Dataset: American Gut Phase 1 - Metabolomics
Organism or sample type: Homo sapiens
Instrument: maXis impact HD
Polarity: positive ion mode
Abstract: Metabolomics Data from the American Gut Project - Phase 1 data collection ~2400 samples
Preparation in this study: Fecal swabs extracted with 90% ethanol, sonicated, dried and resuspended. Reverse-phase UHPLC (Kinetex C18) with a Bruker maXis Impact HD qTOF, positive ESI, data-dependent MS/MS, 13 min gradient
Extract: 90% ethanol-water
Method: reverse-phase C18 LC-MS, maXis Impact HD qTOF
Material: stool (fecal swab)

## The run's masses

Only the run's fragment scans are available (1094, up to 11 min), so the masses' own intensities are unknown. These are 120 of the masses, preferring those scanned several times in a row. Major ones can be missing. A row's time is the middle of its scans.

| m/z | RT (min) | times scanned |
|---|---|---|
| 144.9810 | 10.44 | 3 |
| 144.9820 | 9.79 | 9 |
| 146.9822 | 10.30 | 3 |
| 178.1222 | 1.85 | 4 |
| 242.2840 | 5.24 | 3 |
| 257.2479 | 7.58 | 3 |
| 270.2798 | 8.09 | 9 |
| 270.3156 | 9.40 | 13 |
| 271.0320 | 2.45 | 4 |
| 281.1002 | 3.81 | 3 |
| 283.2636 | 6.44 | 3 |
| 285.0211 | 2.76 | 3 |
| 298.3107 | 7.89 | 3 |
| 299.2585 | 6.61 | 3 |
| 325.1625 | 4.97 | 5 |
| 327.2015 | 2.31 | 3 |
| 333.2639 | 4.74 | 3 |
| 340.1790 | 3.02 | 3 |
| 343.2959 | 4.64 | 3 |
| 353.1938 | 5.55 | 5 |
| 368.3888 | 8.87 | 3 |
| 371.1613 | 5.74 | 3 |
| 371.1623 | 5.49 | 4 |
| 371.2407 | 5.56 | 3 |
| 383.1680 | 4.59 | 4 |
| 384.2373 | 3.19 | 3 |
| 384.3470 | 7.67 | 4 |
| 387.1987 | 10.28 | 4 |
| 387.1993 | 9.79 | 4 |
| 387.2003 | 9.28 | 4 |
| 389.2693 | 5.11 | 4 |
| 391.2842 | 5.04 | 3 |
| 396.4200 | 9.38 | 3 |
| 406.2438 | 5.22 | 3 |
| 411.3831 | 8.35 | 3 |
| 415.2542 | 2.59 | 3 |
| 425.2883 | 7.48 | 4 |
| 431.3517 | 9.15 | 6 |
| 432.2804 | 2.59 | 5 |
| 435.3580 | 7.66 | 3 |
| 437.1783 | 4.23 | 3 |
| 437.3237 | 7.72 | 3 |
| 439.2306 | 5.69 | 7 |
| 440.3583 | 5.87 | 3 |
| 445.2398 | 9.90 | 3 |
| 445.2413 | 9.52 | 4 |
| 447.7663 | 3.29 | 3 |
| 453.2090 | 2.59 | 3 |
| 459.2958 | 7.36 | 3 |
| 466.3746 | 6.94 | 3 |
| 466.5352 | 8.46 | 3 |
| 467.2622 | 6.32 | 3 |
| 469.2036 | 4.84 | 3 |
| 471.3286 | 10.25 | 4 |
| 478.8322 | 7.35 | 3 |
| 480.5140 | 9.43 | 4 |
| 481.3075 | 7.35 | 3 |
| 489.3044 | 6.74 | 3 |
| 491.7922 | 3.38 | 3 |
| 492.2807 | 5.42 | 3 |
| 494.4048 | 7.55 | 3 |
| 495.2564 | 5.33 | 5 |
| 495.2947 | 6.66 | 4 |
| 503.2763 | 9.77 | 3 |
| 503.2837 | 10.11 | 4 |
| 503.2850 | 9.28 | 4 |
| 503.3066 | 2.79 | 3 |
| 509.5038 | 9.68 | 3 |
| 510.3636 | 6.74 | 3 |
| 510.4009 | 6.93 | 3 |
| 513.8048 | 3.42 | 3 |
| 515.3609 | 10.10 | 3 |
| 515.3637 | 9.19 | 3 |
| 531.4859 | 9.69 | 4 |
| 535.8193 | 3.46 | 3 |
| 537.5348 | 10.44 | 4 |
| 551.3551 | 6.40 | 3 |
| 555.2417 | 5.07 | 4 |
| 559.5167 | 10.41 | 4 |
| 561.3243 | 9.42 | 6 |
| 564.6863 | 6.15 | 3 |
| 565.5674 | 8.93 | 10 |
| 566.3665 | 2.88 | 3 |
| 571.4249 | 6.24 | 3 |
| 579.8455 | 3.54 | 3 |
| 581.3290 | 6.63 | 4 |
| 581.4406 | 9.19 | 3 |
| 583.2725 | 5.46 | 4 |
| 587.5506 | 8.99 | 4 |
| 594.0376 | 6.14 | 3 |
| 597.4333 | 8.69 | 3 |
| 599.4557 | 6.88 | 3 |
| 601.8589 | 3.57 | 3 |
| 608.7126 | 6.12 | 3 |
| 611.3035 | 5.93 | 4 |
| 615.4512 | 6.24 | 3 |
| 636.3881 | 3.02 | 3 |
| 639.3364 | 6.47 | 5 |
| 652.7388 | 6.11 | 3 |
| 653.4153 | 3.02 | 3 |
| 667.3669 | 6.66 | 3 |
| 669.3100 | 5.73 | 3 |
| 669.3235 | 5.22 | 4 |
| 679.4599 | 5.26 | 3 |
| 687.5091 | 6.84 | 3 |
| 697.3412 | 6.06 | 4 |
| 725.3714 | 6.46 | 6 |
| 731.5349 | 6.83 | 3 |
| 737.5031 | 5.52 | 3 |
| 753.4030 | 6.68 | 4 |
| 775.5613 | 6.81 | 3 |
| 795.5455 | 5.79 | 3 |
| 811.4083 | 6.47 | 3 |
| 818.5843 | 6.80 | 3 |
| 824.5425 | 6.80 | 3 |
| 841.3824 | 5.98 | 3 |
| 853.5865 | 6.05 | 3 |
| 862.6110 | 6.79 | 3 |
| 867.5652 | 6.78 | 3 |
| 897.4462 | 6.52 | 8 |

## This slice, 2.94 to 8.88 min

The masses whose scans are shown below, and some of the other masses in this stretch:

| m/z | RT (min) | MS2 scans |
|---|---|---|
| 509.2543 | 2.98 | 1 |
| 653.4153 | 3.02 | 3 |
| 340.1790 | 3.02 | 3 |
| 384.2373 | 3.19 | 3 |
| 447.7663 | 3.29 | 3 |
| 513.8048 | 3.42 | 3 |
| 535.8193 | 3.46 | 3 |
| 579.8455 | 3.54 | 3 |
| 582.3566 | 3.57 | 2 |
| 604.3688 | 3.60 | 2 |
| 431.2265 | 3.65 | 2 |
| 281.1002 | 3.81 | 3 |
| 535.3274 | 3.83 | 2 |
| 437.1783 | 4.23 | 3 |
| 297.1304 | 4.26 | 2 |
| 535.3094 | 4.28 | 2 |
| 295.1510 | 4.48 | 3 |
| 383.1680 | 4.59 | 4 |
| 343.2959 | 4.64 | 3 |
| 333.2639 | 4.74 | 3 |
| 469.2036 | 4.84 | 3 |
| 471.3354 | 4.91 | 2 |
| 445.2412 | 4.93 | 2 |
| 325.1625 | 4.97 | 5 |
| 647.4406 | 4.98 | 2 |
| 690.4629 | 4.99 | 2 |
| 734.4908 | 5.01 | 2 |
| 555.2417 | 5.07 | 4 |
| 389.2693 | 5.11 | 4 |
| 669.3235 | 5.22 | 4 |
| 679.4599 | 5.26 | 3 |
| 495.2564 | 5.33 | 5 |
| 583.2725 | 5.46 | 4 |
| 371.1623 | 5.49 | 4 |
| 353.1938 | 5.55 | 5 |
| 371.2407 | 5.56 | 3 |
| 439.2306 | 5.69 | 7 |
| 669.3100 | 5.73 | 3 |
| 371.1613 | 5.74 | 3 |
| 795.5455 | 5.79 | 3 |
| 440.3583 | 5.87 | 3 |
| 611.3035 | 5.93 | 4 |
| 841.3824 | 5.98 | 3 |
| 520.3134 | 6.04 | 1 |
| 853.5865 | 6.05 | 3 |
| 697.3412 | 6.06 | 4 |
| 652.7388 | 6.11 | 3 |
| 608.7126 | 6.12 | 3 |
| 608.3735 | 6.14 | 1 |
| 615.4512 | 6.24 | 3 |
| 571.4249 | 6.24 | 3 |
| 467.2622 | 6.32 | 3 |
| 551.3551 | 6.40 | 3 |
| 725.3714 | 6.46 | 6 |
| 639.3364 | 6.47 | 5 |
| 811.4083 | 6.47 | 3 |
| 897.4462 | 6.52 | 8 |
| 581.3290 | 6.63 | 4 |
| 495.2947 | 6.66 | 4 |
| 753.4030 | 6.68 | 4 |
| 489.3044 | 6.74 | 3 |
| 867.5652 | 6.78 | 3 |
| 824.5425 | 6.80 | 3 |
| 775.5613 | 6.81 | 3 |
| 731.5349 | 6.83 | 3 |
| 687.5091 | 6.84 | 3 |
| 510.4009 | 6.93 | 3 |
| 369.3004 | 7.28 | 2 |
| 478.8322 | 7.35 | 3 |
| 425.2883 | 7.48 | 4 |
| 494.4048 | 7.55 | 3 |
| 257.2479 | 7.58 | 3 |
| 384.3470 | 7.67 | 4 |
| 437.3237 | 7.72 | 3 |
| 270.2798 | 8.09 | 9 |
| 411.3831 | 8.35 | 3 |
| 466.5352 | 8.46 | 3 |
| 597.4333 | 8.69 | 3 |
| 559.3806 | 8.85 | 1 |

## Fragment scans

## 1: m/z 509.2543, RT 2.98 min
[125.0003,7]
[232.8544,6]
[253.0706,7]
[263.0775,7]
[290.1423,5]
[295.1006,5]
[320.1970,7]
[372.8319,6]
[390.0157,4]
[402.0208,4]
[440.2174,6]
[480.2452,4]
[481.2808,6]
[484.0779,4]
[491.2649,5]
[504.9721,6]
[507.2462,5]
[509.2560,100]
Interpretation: Tentative composition C21H42NaO12+. This ion alone may not settle the call.

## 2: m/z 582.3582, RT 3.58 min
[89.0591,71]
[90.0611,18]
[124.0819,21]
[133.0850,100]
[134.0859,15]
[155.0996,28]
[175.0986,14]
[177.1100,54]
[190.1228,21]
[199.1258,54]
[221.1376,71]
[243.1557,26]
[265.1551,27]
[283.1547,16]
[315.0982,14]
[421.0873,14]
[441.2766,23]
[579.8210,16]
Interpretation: Low-mass fragments fit 89.0591 C4H9O2+. Formula: undetermined. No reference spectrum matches.

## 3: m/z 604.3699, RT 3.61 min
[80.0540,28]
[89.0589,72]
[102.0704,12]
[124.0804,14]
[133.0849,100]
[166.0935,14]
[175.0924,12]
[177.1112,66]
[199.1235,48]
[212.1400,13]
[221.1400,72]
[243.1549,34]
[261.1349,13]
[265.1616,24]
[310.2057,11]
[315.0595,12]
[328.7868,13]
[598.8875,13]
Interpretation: Tentative composition C30H54NO11+. A better scan would help confirm this. (p = 0.85).
Assigned peaks: 89.0589 = C4H9O2+ | 133.0849 = C6H13O3+ | 177.1112 = C8H17O4+ | 221.1400 = C13H19NO2+• | 261.1349 = C15H19NO3+• | 315.0595 = C12H13NO9+•

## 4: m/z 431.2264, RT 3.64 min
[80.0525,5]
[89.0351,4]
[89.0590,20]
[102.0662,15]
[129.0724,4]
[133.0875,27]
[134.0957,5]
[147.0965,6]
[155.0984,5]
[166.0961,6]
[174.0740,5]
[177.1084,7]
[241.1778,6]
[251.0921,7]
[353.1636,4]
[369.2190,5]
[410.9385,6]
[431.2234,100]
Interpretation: Tentative composition C19H36NaO9+. This ion alone may not settle the call.

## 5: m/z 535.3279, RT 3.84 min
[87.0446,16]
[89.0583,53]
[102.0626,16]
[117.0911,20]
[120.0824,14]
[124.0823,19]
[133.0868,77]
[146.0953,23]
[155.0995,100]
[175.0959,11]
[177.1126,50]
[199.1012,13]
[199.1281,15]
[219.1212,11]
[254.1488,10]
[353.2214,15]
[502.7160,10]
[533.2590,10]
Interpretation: Low-mass fragments fit 146.0953 C10H12N+, 117.0911 C6H13O2+, 87.0446 C4H7O2+. Formula: undetermined. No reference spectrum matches.

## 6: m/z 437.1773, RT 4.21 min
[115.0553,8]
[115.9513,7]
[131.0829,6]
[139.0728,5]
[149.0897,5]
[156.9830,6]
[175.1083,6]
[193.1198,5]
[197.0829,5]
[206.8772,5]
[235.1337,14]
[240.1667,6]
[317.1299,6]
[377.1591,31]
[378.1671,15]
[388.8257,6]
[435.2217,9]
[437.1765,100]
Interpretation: Tentative composition C20H30NaO9+.

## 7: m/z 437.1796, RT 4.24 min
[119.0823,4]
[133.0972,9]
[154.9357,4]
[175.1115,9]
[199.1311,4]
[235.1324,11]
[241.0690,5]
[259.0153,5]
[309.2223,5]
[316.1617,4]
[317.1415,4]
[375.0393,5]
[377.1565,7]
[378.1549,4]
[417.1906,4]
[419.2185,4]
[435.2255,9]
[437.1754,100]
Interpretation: The ion is C20H30NaO9+. A better scan would help confirm this.

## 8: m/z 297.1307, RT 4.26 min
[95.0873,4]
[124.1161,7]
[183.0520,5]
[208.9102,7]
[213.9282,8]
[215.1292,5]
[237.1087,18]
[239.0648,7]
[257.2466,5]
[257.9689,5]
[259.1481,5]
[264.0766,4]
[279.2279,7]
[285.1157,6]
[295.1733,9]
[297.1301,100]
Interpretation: The ion is C13H22NaO6+. A better scan would help confirm this.

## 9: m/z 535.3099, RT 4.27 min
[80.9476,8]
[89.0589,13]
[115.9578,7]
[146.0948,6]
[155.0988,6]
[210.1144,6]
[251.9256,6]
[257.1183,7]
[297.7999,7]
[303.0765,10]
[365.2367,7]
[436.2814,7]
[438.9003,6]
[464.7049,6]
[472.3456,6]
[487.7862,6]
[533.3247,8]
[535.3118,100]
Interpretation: Tentative composition C24H48NaO11+. This ion alone may not settle the call.

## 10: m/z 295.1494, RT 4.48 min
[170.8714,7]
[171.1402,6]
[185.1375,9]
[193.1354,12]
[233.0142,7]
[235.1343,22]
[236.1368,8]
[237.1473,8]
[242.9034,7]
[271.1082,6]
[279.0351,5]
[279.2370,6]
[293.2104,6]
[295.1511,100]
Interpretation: Tentative composition C14H24NaO5+. A better scan would help confirm this.

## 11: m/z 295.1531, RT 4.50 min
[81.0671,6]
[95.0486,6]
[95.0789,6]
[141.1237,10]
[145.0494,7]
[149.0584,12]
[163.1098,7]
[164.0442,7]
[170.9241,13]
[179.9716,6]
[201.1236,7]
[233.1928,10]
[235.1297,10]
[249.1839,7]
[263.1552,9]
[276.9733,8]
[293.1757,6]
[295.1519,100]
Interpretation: Tentative composition C14H24NaO5+. A better scan would help confirm this.

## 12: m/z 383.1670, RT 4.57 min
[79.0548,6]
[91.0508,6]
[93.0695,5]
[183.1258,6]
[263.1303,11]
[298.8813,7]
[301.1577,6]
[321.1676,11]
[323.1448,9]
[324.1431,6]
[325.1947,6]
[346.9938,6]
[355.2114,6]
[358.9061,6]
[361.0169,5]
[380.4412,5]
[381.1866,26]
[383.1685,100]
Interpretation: Tentative composition C17H28NaO8+.

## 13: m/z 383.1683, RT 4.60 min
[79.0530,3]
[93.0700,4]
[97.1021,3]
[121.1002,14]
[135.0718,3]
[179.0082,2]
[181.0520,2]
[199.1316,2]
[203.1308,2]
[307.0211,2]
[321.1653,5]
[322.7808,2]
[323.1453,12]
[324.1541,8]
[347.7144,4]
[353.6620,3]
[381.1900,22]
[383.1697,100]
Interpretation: Neutral losses: C2H4O2 to 323.1453. Low-mass fragments fit 121.1002 C9H13+, 93.0700 C7H9+. Formula: undetermined. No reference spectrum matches.

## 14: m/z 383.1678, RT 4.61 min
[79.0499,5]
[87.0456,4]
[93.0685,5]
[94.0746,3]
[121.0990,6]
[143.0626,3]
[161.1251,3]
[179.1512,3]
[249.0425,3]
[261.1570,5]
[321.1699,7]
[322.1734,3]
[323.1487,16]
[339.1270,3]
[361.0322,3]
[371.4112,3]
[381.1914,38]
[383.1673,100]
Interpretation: Tentative composition C17H28NaO8+.

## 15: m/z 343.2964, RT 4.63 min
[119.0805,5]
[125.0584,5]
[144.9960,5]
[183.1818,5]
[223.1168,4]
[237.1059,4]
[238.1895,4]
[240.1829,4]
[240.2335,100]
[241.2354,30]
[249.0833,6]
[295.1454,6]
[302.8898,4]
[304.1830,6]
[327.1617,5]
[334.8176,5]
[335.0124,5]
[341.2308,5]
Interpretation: The ion is C19H39N2O3+. A better scan would help confirm this.

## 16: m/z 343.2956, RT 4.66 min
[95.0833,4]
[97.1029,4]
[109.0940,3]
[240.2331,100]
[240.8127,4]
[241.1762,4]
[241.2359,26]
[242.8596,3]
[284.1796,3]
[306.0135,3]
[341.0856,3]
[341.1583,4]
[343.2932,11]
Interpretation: The ion is C19H39N2O3+. (p = 0.92). Class: Carboxylic acids and derivatives. A better scan would help confirm this.
Assigned peaks: 240.2331 = C15H30NO+ | 343.2932 = precursor

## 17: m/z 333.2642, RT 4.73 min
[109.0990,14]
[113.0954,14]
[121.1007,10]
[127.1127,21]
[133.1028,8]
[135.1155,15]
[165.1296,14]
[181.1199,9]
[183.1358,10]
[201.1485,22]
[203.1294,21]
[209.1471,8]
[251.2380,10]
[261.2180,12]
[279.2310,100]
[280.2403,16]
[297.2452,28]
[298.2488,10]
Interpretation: C18H37O5+; most likely C18H36O5 as [M+H]+. No structure assigned. A better scan would help confirm this. (p = 0.80).
Assigned peaks: 113.0954 = C7H13O+ | 121.1007 = C9H13+ | 201.1485 = C11H21O3+ | 251.2380 = C17H31O+ | 279.2310 = C18H31O2+

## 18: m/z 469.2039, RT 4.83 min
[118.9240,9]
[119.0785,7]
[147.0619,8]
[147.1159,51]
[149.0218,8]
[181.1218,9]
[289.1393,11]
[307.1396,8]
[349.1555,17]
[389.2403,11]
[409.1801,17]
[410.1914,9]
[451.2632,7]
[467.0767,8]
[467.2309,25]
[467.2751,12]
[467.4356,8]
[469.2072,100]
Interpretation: Neutral losses: C6H12O6 to 289.1393. Low-mass fragments fit 147.1159 C11H15+. Formula: undetermined. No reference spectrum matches.

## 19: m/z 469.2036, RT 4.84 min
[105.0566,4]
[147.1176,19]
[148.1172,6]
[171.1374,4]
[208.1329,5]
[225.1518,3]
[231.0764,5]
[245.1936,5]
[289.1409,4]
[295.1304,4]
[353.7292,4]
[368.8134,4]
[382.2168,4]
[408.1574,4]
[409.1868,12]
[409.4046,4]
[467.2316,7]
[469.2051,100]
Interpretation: Tentative composition C21H34NaO10+. A better scan would help confirm this.

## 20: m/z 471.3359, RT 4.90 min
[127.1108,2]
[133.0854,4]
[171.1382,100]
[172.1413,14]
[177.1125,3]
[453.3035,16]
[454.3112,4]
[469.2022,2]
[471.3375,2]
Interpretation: Low-mass fragments fit 171.1382 C10H19O2+. Ranked ion formulas (unconfirmed): C24H47N4O3S+ 0.35. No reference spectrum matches.

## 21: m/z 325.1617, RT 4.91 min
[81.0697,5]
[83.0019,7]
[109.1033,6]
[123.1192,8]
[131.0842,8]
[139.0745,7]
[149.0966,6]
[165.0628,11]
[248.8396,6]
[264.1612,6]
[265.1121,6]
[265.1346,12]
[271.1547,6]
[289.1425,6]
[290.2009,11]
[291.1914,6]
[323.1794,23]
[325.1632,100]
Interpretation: Tentative composition C15H26NaO6+. A better scan would help confirm this.

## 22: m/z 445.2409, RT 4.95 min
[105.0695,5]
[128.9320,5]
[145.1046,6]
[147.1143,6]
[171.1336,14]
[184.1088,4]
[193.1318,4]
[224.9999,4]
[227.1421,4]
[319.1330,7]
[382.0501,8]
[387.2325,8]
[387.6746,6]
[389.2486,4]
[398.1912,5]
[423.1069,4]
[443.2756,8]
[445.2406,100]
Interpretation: The ion is C20H38NaO9+. A better scan would help confirm this.

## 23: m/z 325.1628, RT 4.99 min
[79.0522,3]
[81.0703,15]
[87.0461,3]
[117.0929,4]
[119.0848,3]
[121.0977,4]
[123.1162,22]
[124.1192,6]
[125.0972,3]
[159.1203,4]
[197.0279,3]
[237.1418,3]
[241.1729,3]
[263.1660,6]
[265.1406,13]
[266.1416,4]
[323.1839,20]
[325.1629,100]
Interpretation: Tentative composition C15H26NaO6+. A better scan would help confirm this. (p = 0.80).
Assigned peaks: 81.0703 = C6H9+ | 119.0848 = C9H11+ | 123.1162 = C9H15+ | 265.1406 = C13H22NaO4+ | 325.1629 = precursor

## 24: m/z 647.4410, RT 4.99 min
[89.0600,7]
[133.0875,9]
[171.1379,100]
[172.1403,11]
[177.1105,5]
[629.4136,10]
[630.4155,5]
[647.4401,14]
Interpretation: Low-mass fragments fit 171.1379 C10H19O2+, 89.0600 C4H9O2+. Formula: undetermined. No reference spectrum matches.

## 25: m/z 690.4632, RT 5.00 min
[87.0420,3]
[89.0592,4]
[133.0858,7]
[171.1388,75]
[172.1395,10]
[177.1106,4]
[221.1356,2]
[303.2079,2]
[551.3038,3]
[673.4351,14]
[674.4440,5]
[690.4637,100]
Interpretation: The ion is C32H68NO14+. A better scan would help confirm this.

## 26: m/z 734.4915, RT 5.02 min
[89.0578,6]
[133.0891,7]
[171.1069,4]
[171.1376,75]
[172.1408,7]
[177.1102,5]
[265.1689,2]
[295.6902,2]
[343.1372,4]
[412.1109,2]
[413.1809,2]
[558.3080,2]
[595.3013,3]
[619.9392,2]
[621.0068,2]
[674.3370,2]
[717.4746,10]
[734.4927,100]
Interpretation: [M+NH4]+ of C34H68O15; best candidate, uncertain: CCCCCCCC(=O)OCCOCCOCCOCCOCCOCCOCCOCCOCCOCCOCCOCCOCCO. (p = 0.66). Class: Fatty Acyls. A better scan would help confirm this.
Structure candidates for C34H68O15 [M+NH4]+, most likely first: CCCCCCCC(=O)OCCOCCOCCOCCOCCOCCOCCOCCOCCOCCOCCOCCOCCO: 0.66 | CCCCC(CC)C(=O)OCCOCCOCCOCCOCCOCCOCCOCCOCCOCCOCCOCCOCCO: 0.03 | none of these: 0.31
Assigned peaks: 171.1376 = C10H19O2+ | 343.1372 = C16H23O8+ | 734.4927 = precursor

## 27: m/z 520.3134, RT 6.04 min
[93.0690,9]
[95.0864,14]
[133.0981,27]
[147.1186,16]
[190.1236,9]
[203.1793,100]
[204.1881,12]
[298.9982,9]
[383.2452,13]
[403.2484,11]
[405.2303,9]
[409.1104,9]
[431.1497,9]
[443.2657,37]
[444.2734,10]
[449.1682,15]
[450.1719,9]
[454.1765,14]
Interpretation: Tentative composition C25H46NO10+. A better scan would help confirm this. (p = 0.80).
Assigned peaks: 93.0690 = C7H9+ | 203.1793 = C15H23+ | 204.1881 = C15H24+• | 383.2452 = C24H33NO3+• | 403.2484 = C24H35O5+ | 443.2657 = C23H39O8+

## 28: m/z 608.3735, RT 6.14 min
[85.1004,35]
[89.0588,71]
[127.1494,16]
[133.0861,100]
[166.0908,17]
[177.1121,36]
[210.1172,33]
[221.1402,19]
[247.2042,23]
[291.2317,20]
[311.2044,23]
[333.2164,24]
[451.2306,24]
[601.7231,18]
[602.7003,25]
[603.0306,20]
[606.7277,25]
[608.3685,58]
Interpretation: Low-mass fragments fit 133.0861 C6H13O3+, 89.0588 C4H9O2+, 85.1004 C6H13+. Formula: undetermined. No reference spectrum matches.

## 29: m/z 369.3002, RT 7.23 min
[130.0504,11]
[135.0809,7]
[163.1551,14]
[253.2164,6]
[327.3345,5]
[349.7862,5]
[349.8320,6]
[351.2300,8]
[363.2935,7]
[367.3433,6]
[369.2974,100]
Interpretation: Tentative composition C22H41O4+.

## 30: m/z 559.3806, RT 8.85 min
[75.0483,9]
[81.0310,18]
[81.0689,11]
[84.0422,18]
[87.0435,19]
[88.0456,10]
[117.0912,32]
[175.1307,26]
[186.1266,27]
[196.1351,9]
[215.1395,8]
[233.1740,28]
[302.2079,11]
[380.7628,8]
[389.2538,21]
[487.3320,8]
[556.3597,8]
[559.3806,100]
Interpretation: Low-mass fragments fit 117.0912 C6H13O2+, 87.0435 C4H7O2+, 81.0689 C6H9+. Formula: undetermined. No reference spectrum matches.

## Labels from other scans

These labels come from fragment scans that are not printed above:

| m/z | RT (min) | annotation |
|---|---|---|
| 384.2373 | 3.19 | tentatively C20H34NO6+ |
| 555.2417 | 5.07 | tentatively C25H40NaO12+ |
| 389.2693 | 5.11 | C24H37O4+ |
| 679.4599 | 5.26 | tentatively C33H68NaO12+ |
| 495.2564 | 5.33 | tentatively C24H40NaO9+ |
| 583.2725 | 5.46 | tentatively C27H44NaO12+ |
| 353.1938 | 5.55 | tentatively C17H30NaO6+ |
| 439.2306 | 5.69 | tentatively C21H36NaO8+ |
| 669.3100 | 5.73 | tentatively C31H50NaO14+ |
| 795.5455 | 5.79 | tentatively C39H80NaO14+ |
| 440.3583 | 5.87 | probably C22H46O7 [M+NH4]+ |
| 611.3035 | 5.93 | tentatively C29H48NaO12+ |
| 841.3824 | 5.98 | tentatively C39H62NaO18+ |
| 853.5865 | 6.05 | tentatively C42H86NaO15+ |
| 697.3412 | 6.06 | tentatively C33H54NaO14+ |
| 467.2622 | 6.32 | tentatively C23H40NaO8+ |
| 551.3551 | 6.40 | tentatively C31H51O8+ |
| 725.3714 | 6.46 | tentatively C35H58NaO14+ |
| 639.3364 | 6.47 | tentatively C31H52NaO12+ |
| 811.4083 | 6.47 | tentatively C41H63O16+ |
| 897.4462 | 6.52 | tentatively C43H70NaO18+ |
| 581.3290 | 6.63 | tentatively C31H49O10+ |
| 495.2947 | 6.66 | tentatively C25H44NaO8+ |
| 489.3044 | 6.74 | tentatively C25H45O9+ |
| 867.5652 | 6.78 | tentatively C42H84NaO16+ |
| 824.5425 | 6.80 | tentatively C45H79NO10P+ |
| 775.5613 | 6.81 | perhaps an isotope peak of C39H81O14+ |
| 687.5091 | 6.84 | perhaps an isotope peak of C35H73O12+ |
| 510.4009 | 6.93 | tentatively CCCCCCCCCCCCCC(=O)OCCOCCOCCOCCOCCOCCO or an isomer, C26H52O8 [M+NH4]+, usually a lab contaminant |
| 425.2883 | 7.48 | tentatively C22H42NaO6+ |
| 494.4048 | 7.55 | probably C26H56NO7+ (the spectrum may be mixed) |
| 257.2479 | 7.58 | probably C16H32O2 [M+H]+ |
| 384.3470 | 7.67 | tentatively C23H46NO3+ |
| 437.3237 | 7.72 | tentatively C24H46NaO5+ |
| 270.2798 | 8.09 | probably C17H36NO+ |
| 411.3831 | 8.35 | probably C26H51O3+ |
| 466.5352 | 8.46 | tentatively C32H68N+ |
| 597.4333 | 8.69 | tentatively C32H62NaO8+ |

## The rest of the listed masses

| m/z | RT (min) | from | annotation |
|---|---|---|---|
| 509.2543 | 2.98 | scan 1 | tentatively C21H42NaO12+ |
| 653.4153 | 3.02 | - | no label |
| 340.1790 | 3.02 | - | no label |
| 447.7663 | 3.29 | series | likely a PEG-type polymer or detergent, one of a series with steps of C2H4O |
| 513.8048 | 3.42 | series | likely a PEG-type polymer or detergent, one of a series with steps of C2H4O |
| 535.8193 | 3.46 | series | likely a PEG-type polymer or detergent, one of a series with steps of C2H4O |
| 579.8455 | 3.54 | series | likely a PEG-type polymer or detergent, one of a series with steps of C2H4O |
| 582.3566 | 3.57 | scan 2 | no label |
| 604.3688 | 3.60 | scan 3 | tentatively C30H54NO11+ |
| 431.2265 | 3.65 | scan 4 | tentatively C19H36NaO9+ |
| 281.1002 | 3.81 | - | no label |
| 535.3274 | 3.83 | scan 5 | no label |
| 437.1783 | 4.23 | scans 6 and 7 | tentatively C20H30NaO9+ |
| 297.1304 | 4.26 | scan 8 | probably C13H22NaO6+ |
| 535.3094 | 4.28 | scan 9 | tentatively C24H48NaO11+ |
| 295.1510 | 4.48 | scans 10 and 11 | tentatively C14H24NaO5+ |
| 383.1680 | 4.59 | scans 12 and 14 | tentatively C17H28NaO8+ |
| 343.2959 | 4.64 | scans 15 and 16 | probably C19H39N2O3+ |
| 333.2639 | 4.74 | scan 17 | probably C18H36O5 [M+H]+ |
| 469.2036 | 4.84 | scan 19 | tentatively C21H34NaO10+ |
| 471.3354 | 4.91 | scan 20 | no label |
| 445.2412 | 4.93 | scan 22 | probably C20H38NaO9+ |
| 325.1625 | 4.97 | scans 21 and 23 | tentatively C15H26NaO6+ |
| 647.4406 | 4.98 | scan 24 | no label |
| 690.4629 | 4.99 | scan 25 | probably C32H68NO14+ |
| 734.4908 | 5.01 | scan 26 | tentatively CCCCCCCC(=O)OCCOCCOCCOCCOCCOCCOCCOCCOCCOCCOCCOCCOCCO, C34H68O15 [M+NH4]+, usually a lab contaminant |
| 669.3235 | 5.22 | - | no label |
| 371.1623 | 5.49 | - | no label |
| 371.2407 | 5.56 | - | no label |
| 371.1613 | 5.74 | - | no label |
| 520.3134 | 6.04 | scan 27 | tentatively C25H46NO10+ |
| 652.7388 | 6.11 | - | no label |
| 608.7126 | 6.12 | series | likely a PEG-type polymer or detergent, one of a series with steps of C2H4O |
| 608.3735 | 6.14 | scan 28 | no label |
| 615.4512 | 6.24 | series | likely a PEG-type polymer or detergent, one of a series with steps of C2H4O |
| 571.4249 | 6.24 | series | likely a PEG-type polymer or detergent, one of a series with steps of C2H4O |
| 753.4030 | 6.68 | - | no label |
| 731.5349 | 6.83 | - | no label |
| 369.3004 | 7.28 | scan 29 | tentatively C22H41O4+ |
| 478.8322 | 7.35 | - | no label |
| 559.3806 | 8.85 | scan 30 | no label |